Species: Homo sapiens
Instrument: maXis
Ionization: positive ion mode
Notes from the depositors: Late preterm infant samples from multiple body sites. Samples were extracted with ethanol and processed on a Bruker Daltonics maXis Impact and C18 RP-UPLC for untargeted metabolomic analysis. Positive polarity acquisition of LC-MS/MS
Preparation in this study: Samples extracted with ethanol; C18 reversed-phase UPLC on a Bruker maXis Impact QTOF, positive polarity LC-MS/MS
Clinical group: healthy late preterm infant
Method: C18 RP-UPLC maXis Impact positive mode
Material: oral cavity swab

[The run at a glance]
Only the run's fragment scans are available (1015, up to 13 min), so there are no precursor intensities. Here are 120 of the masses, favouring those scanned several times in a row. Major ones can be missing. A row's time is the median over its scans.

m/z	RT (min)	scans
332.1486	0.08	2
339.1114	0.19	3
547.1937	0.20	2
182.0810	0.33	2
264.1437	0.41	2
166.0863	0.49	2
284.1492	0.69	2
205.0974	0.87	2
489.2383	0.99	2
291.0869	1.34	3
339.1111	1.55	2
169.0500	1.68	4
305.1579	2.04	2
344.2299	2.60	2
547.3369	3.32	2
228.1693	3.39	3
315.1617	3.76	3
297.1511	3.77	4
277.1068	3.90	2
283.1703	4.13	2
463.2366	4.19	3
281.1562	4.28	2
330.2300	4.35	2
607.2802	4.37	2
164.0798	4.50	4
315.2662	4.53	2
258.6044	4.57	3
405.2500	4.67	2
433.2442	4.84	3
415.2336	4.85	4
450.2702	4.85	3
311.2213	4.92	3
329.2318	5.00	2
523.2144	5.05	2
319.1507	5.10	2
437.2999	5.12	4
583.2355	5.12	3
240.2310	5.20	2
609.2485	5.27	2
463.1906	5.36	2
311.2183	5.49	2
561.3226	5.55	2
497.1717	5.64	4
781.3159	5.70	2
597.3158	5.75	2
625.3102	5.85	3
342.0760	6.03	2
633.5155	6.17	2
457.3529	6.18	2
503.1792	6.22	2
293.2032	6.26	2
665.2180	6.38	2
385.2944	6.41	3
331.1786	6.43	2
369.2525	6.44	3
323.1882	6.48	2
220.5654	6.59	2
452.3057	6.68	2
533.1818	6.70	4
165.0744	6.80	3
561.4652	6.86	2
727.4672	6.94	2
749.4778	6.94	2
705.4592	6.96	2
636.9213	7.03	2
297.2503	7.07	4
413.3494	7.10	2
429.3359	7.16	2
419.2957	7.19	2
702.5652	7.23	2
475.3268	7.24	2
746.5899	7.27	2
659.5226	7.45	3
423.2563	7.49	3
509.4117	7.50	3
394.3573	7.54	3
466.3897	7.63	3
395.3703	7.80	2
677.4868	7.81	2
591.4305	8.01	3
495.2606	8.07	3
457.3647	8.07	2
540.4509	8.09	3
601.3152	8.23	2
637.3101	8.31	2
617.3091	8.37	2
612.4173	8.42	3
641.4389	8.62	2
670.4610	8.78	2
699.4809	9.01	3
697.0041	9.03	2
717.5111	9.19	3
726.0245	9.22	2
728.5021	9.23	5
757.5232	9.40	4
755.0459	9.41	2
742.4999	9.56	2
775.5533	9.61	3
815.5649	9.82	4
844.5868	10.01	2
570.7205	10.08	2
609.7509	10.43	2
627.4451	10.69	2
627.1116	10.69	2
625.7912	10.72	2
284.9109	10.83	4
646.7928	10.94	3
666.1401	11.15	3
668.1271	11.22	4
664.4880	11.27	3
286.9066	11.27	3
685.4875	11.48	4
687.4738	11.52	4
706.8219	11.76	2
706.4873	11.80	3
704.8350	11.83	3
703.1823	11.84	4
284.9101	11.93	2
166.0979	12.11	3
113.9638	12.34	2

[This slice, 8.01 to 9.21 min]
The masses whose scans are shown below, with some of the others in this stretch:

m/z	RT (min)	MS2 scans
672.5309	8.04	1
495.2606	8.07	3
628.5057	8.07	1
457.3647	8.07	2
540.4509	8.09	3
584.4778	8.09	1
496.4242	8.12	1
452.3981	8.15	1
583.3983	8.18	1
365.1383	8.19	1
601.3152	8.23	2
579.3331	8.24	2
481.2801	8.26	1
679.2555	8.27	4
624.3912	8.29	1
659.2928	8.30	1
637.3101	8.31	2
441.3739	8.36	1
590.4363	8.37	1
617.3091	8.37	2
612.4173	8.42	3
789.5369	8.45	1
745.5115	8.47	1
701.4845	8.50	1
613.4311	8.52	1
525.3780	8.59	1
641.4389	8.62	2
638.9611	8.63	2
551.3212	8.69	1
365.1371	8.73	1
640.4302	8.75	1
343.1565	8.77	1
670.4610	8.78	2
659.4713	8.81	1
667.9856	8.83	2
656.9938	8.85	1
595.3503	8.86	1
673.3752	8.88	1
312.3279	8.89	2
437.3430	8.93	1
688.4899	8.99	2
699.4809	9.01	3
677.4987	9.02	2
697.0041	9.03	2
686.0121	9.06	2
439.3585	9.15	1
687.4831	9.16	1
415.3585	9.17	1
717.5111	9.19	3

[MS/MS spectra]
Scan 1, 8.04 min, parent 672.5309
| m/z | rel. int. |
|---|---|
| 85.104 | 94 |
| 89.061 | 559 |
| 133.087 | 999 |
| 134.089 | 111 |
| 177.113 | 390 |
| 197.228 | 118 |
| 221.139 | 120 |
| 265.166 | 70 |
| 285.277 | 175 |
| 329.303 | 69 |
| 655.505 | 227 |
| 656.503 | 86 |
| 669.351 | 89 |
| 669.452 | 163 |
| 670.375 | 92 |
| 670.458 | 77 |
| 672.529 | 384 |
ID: C34H74NO11+; most likely C34H70O11 as [M+NH4]+. No structure assigned. Class: Organooxygen compounds. This scan alone may not settle the call.
Chance of each structure for C34H70O11 [M+NH4]+: CCCCCCCCCCCCCCOCCOCCOCCOCCOCCOCCOCCOCCOCCOCCO 40% | something else 60%
Peak assignments: 89.061: C4H9O2+ | 133.087: C6H13O3+ | 177.113: C8H17O4+ | 197.228: C14H29+ | 221.139: C10H21O5+ | 265.166: C12H25O6+ | 285.277: C18H37O2+ | 655.505: C34H71O11+ (NH3 lost) | 656.503: C33H70NO11+ (CH4 lost) | 672.529: precursor

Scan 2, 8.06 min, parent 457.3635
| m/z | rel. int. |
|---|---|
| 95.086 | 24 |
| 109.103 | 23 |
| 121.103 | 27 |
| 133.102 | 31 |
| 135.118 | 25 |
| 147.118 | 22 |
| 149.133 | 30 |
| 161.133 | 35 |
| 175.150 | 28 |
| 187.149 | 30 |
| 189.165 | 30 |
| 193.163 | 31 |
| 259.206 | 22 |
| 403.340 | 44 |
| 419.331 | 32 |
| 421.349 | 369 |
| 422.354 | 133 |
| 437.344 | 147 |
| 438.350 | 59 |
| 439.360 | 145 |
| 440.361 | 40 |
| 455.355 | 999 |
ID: Tentative composition C30H47O3+. What was isolated is the M+2 isotope of that ion.

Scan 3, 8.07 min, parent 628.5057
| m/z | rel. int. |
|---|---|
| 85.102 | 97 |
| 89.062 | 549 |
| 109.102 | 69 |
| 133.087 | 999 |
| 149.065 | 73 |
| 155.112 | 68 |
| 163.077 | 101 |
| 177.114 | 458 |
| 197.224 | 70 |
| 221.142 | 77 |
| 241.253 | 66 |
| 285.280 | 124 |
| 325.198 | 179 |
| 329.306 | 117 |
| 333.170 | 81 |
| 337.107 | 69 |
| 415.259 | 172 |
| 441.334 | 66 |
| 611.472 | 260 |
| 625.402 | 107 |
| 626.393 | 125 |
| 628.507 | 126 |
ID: Tentative composition C32H70NO10+. This scan alone may not settle the call.
Chance of each structure for C32H66O10 [M+NH4]+: CCCCCCCCCCCCCCOCCOCCOCCOCCOCCOCCOCCOCCOCCO 30% | CCCCCCCCOCCOCCOCCOCCOCCOCCOCCOCCOCCOCCCCCC 4% | CCCCCCCOCCOCCOCCOCCOCCOCCOCCOCCOCCOCCCCCCC 3% | something else 63%
Peak assignments: 85.102: C6H13+ | 89.062: C4H9O2+ | 109.102: C8H13+ | 133.087: C6H13O3+ | 163.077: C10H11O2+ | 177.114: C8H17O4+ | 241.253: C16H33O+ | 285.280: C18H37O2+ | 329.306: C20H41O3+ | 415.259: C18H39O10+ | 611.472: C32H67O10+ (NH3 lost) | 628.507: precursor

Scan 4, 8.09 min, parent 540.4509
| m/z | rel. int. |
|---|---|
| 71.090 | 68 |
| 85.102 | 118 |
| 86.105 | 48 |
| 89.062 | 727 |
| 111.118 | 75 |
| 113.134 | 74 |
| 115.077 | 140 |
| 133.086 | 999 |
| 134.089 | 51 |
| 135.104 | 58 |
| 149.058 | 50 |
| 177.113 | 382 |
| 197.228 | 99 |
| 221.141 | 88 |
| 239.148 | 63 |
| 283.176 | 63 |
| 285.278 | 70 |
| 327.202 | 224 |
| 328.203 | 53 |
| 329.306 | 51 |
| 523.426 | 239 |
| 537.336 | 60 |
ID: [M+NH4]+ of C28H58O8; a weak lead is CCCCCCCCCCCCCCOCCOCCOCCOCCOCCOCCOCCO or something close to it. This scan alone may not settle the call.
Peak assignments: 85.102: C6H13+ | 111.118: C8H15+ | 113.134: C8H17+ | 115.077: C6H11O2+ | 135.104: C6H15O3+ | 197.228: C14H29+ | 239.148: C10H23O6+ | 283.176: C12H27O7+ | 285.278: C18H37O2+ | 327.202: C14H31O8+ | 523.426: C28H59O8+ (NH3 lost)

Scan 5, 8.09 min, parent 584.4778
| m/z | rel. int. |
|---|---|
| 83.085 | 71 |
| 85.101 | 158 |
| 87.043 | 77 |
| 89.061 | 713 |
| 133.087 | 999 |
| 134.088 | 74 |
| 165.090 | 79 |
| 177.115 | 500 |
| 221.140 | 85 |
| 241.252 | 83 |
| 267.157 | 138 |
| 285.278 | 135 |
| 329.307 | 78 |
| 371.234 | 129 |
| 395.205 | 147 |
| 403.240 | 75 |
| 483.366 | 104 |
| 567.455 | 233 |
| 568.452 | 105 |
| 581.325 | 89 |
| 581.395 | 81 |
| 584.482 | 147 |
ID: [M+NH4]+ of C30H62O9; a weak lead is CCCCCCCCCCCCCCOCCOCCOCCOCCOCCOCCOCCOCCO or something close to it.
Peak assignments: 83.085: C6H11+ | 85.101: C6H13+ | 87.043: C4H7O2+ | 89.061: C4H9O2+ | 133.087: C6H13O3+ | 165.090: C10H13O2+ | 177.115: C8H17O4+ | 221.140: C10H21O5+ | 241.252: C16H33O+ | 267.157: C15H23O4+ | 285.278: C18H37O2+ | 371.234: C16H35O9+ | 567.455: C30H63O9+ (NH3 lost) | 584.482: precursor

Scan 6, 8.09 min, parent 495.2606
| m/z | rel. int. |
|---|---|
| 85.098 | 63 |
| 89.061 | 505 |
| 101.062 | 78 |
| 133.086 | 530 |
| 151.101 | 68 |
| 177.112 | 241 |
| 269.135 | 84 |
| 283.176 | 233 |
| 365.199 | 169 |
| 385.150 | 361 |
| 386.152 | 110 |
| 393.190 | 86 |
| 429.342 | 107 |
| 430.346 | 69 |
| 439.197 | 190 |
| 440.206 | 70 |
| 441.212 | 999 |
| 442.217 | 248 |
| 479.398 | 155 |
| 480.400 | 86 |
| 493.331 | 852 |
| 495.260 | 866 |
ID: Mass differences fit C4H8 to 439.197. By mass alone: 101.062 C5H9O2+, 89.061 C4H9O2+. Possible markers: 89.061 (polyethylene glycol unit). No confident formula. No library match.

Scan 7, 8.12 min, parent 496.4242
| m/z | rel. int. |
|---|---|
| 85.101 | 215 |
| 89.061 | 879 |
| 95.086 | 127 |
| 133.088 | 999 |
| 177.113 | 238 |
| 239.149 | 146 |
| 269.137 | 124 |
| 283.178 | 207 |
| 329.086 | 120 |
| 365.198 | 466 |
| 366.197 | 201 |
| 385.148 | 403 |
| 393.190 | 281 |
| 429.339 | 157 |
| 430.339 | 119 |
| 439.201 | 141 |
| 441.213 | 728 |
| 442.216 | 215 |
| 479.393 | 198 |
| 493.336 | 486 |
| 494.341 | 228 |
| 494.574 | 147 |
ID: Tentative composition C26H58NO7+. This scan alone may not settle the call.

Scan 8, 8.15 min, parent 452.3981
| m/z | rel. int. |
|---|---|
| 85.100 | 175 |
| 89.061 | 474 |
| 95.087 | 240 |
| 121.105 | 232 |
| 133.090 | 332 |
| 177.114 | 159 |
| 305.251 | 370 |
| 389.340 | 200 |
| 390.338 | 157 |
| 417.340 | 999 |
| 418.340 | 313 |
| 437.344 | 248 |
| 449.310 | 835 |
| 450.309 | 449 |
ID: Ion formula C24H54NO6+; adduct and structure open. This scan alone may not settle the call. Much of the strong signal is not assigned to this ion.

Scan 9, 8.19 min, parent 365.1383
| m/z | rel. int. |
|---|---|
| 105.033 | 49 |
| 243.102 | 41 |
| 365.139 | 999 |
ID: C20H22NaO5+; most likely C20H22O5 as [M+Na]+. No structure assigned. This scan alone may not settle the call.

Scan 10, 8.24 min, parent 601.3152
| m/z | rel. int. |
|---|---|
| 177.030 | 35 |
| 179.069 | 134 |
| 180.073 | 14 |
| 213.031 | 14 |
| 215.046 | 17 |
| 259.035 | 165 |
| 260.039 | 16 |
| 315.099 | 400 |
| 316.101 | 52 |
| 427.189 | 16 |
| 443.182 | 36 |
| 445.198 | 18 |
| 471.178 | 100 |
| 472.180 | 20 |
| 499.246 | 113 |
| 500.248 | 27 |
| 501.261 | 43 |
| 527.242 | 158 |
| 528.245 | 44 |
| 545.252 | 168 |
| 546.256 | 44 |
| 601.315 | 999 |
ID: C28H51NaO10P+; most likely C28H51O10P as [M+Na]+. No structure assigned. This scan alone may not settle the call.
Peak assignments: 179.069: C8H12NaO3+ | 427.189: C19H33NaO7P+ | 443.182: C19H33NaO8P+ | 471.178: C20H33NaO9P+ | 527.242: C24H41NaO9P+ (C4H10O lost) | 545.252: C24H43NaO10P+ (C4H8 lost) | 601.315: precursor

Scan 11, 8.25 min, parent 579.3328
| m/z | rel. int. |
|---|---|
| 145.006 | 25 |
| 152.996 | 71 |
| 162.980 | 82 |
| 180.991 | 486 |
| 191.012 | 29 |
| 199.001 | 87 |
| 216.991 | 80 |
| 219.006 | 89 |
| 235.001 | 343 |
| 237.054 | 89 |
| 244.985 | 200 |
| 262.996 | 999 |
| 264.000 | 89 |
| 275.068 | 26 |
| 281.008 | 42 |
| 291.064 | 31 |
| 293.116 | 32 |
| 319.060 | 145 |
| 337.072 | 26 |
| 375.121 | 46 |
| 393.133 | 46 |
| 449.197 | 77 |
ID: Appears at about the same time as scan 10, and together they fit one molecule, C28H51O10P, as [M+Na]+ there and [M+H]+ here. The ion is then C28H52O10P+.
Chance of each structure for C28H51O10P [M+H]+: CCCCOC(=O)CC(C(=O)OCCCC)P(=O)(OCCCC)C(CC(=O)OCCCC)C(=O)OCCCC (in silico) 13% | something else 87%
Peak assignments: 152.996: C3H6O5P+ | 162.980: C4H4O5P+ | 180.991: C4H6O6P+ | 216.991: C7H6O6P+ | 219.006: C7H8O6P+ | 244.985: C8H6O7P+ | 393.133: C16H26O9P+ | 449.197: C20H34O9P+

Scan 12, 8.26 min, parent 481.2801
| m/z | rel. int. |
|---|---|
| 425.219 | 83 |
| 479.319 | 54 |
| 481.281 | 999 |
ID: C24H42NaO8+; most likely C24H42O8 as [M+Na]+. No structure assigned. Class: Carboxylic acids and derivatives. This ion alone may not settle the call.
Peak assignments: 425.219: C20H34NaO8+ (C4H8 lost) | 481.281: precursor

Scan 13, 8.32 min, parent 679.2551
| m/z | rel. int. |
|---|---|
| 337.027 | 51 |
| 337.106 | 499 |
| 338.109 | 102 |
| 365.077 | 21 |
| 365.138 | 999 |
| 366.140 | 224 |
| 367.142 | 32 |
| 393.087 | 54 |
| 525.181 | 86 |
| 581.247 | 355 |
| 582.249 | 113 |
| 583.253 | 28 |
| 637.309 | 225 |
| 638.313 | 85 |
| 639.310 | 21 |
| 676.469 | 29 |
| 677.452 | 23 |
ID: Ranked ion formulas (unconfirmed): C40H39O10+ 0.16. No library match.

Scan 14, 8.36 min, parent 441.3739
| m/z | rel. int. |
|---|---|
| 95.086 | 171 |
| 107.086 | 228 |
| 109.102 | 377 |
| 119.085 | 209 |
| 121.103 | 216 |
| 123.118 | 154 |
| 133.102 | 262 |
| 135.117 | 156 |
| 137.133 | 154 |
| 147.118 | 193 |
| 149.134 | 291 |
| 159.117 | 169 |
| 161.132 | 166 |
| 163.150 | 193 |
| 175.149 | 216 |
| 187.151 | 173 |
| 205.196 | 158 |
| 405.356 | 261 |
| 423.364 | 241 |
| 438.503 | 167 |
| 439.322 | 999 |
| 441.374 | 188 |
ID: C30H49O2+; most likely C30H48O2 as [M+H]+. No structure assigned. This scan alone may not settle the call.
Peak assignments: 95.086: C7H11+ | 107.086: C8H11+ | 109.102: C8H13+ | 119.085: C9H11+ | 121.103: C9H13+ | 123.118: C9H15+ | 133.102: C10H13+ | 135.117: C10H15+ | 137.133: C10H17+ | 147.118: C11H15+ | 149.134: C11H17+ | 159.117: C12H15+ | 161.132: C12H17+ | 163.150: C12H19+ | 175.149: C13H19+ | 187.151: C14H19+ | 205.196: C15H25+ | 405.356: C30H45+ (2 H2O lost) | 423.364: C30H47O+ (H2O lost) | 441.374: precursor

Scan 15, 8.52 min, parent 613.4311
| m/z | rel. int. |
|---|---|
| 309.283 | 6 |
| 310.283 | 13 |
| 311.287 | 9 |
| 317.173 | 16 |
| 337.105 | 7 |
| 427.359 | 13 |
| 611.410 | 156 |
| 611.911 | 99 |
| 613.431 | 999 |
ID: Tentative composition C32H62NaO9+. This ion alone may not settle the call.

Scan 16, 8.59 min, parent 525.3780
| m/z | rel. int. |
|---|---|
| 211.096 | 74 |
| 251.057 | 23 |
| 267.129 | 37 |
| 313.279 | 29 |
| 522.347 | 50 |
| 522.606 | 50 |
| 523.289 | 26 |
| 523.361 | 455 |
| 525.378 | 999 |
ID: C28H54NaO7+; most likely C28H54O7 as [M+Na]+. No structure assigned.

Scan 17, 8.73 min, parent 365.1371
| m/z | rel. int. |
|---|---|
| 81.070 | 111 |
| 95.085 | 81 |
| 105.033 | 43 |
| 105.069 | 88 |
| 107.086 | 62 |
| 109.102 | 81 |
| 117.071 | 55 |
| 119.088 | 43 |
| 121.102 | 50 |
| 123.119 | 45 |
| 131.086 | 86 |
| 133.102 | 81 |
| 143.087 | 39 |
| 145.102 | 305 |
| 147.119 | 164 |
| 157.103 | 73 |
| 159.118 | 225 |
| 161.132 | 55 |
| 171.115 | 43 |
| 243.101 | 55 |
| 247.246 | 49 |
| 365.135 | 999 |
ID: [M+Na]+ of C20H22O5; best candidate, uncertain: Di(propylene glycol) dibenzoate, CC(COCC(C)OC(=O)c1ccccc1)OC(=O)c1ccccc1. This ion alone may not settle the call.
Peak assignments: 81.070: C6H9+ | 107.086: C8H11+ | 109.102: C8H13+ | 117.071: C9H9+ | 119.088: C9H11+ | 121.102: C9H13+ | 123.119: C9H15+ | 131.086: C10H11+ | 133.102: C10H13+ | 143.087: C11H11+ | 145.102: C11H13+ | 147.119: C11H15+ | 157.103: C12H13+ | 159.118: C12H15+ | 365.135: precursor

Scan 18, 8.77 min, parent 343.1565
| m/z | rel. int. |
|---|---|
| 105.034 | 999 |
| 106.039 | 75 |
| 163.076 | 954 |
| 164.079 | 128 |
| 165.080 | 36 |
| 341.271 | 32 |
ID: [M+H]+ of C20H22O5; best candidate, uncertain: Di(propylene glycol) dibenzoate, CC(COCC(C)OC(=O)c1ccccc1)OC(=O)c1ccccc1. Class: Benzene and substituted derivatives.
Chance of each structure for C20H22O5 [M+H]+: Di(propylene glycol) dibenzoate, CC(COCC(C)OC(=O)c1ccccc1)OC(=O)c1ccccc1 61% | 2-(2-benzoyloxypropoxy)propyl benzoate, CC(COC(=O)c1ccccc1)OCC(C)OC(=O)c1ccccc1 11% | 3-(3-benzoyloxypropoxy)propyl benzoate, O=C(OCCCOCCCOC(=O)c1ccccc1)c1ccccc1 10% | 2-(1-benzoyloxypropan-2-yloxy)propyl benzoate, CC(COC(=O)c1ccccc1)OC(C)COC(=O)c1ccccc1 9% | something else 9%
Peak assignments: 105.034: C7H5O+ | 163.076: C10H11O2+

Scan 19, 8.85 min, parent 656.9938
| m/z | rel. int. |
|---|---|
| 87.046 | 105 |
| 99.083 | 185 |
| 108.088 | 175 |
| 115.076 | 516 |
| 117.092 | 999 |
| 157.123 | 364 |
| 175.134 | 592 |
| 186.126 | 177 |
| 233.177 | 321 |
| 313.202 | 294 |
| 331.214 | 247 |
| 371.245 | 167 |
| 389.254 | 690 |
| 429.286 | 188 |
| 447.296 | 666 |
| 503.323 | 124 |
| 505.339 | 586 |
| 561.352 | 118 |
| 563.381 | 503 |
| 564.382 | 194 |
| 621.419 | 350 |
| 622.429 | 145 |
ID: By mass alone: 99.083 C6H11O+, 87.046 C4H7O2+. No confident formula. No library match.

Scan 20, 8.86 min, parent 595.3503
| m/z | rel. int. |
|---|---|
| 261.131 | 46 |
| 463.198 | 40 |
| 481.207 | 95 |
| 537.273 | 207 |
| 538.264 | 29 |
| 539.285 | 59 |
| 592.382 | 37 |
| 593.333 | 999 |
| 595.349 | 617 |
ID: Ranked ion formulas (unconfirmed): C32H51O10+ 0.34. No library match.

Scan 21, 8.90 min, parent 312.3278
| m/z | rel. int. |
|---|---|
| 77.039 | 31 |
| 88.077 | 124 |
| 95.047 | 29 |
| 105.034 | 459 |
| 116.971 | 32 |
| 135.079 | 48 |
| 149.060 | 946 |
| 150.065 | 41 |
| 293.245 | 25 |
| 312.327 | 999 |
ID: Ion formula C20H42NO+; adduct and structure open. This scan alone may not settle the call.

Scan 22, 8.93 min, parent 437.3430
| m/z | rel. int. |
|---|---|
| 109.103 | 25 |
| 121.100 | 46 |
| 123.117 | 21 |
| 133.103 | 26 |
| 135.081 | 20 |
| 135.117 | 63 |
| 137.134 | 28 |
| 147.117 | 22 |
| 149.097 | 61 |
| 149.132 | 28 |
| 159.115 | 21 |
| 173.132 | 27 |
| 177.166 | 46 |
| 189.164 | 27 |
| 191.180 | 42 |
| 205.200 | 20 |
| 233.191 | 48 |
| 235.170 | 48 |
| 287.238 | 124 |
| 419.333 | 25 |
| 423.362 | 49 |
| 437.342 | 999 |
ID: Ion formula C30H45O2+; adduct and structure open. This scan alone may not settle the call.
Chance of each structure for C30H44O2 [M+H]+: CC1CCC2(C)CCC3(C)C(=CC(=O)C4C5(C)C=CC(=O)C(C)(C)C5CCC43C)C2C1C (in silico) 5% | CC1(C)CCC2(C)CCC3(C)C(=CC(=O)C4C5(C)C=CC(=O)C(C)(C)C5CCC43C)C2C1 (in silico) 5% | something else 90%
Peak assignments: 109.103: C8H13+ | 121.100: C9H13+ | 123.117: C9H15+ | 133.103: C10H13+ | 135.081: C9H11O+ | 135.117: C10H15+ | 137.134: C10H17+ | 147.117: C11H15+ | 149.097: C10H13O+ | 149.132: C11H17+ | 173.132: C13H17+ | 177.166: C13H21+ | 189.164: C14H21+ | 191.180: C14H23+ | 233.191: C16H25O+ | 235.170: C15H23O2+ | 287.238: C20H31O+ | 419.333: C30H43O+ (H2O lost) | 437.342: precursor

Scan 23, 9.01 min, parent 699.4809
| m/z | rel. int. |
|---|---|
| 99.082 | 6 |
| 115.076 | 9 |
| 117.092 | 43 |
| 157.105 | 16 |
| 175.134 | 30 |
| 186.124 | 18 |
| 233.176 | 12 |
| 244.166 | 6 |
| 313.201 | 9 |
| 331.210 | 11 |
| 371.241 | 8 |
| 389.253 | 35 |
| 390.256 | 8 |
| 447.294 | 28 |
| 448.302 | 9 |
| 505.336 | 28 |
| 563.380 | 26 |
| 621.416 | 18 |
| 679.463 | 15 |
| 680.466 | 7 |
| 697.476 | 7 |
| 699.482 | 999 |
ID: A weak lead: PC 30:4, C38H68NO8P, [M+H]+. What was isolated is the M+1 isotope of that ion.

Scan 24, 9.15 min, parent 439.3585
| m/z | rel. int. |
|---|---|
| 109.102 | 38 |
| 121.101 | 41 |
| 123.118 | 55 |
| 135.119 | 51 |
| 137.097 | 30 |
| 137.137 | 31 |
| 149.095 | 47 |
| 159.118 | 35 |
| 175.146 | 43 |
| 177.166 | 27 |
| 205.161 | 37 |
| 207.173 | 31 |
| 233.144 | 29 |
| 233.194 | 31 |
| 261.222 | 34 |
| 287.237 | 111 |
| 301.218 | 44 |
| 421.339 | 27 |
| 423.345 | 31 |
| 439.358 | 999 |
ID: Tentative composition C30H47O2+.
Chance of each structure for C30H46O2 [M+H]+: Olean-12-ene-3,11-dione, CC1(C)CCC2(C)CCC3(C)C(=CC(=O)C4C5(C)CCC(=O)C(C)(C)C5CCC43C)C2C1 7% | CC1CCC2(C)CCC3(C)C(=CC(=O)C4C5(C)CCC(=O)C(C)(C)C5CCC43C)C2C1C 5% | CC1(C)C=C2C3CC(=O)C4C5(C)CCC(=O)C(C)(C)C5CCC4(C)C3(C)CCC2(C)CC1 4% | something else 84%
Peak assignments: 109.102: C8H13+ | 121.101: C9H13+ | 123.118: C9H15+ | 135.119: C10H15+ | 137.097: C9H13O+ | 149.095: C10H13O+ | 159.118: C12H15+ | 177.166: C13H21+ | 205.161: C14H21O+ | 233.194: C16H25O+ | 261.222: C18H29O+ | 287.237: C20H31O+ | 301.218: C20H29O2+ | 439.358: precursor

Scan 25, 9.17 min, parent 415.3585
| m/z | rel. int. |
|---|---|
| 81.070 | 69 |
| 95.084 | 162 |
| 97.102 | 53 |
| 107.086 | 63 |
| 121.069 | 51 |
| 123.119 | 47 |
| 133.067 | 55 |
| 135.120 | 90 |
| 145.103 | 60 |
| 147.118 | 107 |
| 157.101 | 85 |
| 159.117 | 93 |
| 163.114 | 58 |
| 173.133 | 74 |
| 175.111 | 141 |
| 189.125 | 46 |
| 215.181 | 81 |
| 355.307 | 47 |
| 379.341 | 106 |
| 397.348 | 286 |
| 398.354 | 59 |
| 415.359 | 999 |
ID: C28H47O2+; most likely C28H46O2 as [M+H]+. No structure assigned.
Chance of each structure for C28H46O2 [M+H]+: CC(C)C(C)CCC(C)C1CCC2C3C(C=O)=C4CC(O)CCC4(C)C3CCC12C 21% | CCC(CCCC1CCC2C3C(=O)C=C4CC(O)CCC4(C)C3CCC12C)C(C)C 6% | CC(CCCC(C)(C)C)C1CCC2C3C(=O)C=C4CC(O)CCC4(C)C3CCC12C 4% | something else 69%
Peak assignments: 81.070: C6H9+ | 97.102: C7H13+ | 107.086: C8H11+ | 123.119: C9H15+ | 133.067: C9H9O+ | 145.103: C11H13+ | 147.118: C11H15+ | 157.101: C12H13+ | 159.117: C12H15+ | 163.114: C11H15O+ | 173.133: C13H17+ | 175.111: C12H15O+ | 215.181: C16H23+ | 379.341: C28H43+ (2 H2O lost) | 397.348: C28H45O+ (H2O lost) | 415.359: precursor

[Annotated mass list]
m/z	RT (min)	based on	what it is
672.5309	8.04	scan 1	probably C34H70O11 [M+NH4]+, in a PEG-type series, so probably a contaminant
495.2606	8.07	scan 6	unknown
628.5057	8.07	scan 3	tentatively C32H70NO10+, in a PEG-type series, so probably a contaminant
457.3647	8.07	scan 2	perhaps an isotope peak of C30H47O3+
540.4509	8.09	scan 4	tentatively CCCCCCCCCCCCCCOCCOCCOCCOCCOCCOCCOCCO or an isomer, C28H58O8 [M+NH4]+, usually a lab contaminant
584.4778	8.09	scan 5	tentatively CCCCCCCCCCCCCCOCCOCCOCCOCCOCCOCCOCCOCCO or an isomer, C30H62O9 [M+NH4]+, usually a lab contaminant
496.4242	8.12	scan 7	tentatively C26H58NO7+, in a PEG-type series, so probably a contaminant
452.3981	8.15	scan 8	probably C24H54NO6+ (the spectrum may be mixed), in a PEG-type series, so probably a contaminant
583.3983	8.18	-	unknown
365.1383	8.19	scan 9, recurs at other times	probably C20H22O5 [M+Na]+ (perhaps background, or a peak's tail)
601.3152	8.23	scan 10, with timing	probably [M+Na]+ of the molecule that gives 579.3331 (C28H51O10P)
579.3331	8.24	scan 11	probably C28H51O10P [M+H]+
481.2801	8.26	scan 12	probably C24H42O8 [M+Na]+
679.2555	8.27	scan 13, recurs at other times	unknown (perhaps background, or a peak's tail)
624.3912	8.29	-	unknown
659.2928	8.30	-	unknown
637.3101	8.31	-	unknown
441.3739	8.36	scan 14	probably C30H48O2 [M+H]+
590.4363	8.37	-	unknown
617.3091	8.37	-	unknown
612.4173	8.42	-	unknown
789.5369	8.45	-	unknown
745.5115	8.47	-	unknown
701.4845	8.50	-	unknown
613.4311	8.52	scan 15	tentatively C32H62NaO9+
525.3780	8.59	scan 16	probably C28H54O7 [M+Na]+
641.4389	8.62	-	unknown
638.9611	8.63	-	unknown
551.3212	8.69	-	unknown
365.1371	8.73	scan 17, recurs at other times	tentatively Di(propylene glycol) dibenzoate, C20H22O5 [M+Na]+, usually a lab contaminant (perhaps background, or a peak's tail)
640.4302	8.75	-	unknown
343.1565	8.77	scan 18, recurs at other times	tentatively Di(propylene glycol) dibenzoate, C20H22O5 [M+H]+, usually a lab contaminant (perhaps background, or a peak's tail)
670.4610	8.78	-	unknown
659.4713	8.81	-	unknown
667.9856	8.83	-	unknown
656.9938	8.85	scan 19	unknown
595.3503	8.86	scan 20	unknown
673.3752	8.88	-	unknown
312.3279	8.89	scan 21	probably C20H42NO+
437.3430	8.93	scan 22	probably C30H45O2+
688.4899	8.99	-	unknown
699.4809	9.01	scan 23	perhaps an isotope peak of C38H69NO8P+
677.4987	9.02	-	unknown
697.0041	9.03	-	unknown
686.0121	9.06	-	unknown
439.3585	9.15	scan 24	tentatively C30H47O2+
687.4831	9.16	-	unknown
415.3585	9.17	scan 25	probably C28H46O2 [M+H]+
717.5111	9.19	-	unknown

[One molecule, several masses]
- At 8.24 min, 2 masses probably come from one molecule, C28H51O10P: 579.3331 [M+H]+ and 601.3152 [M+Na]+.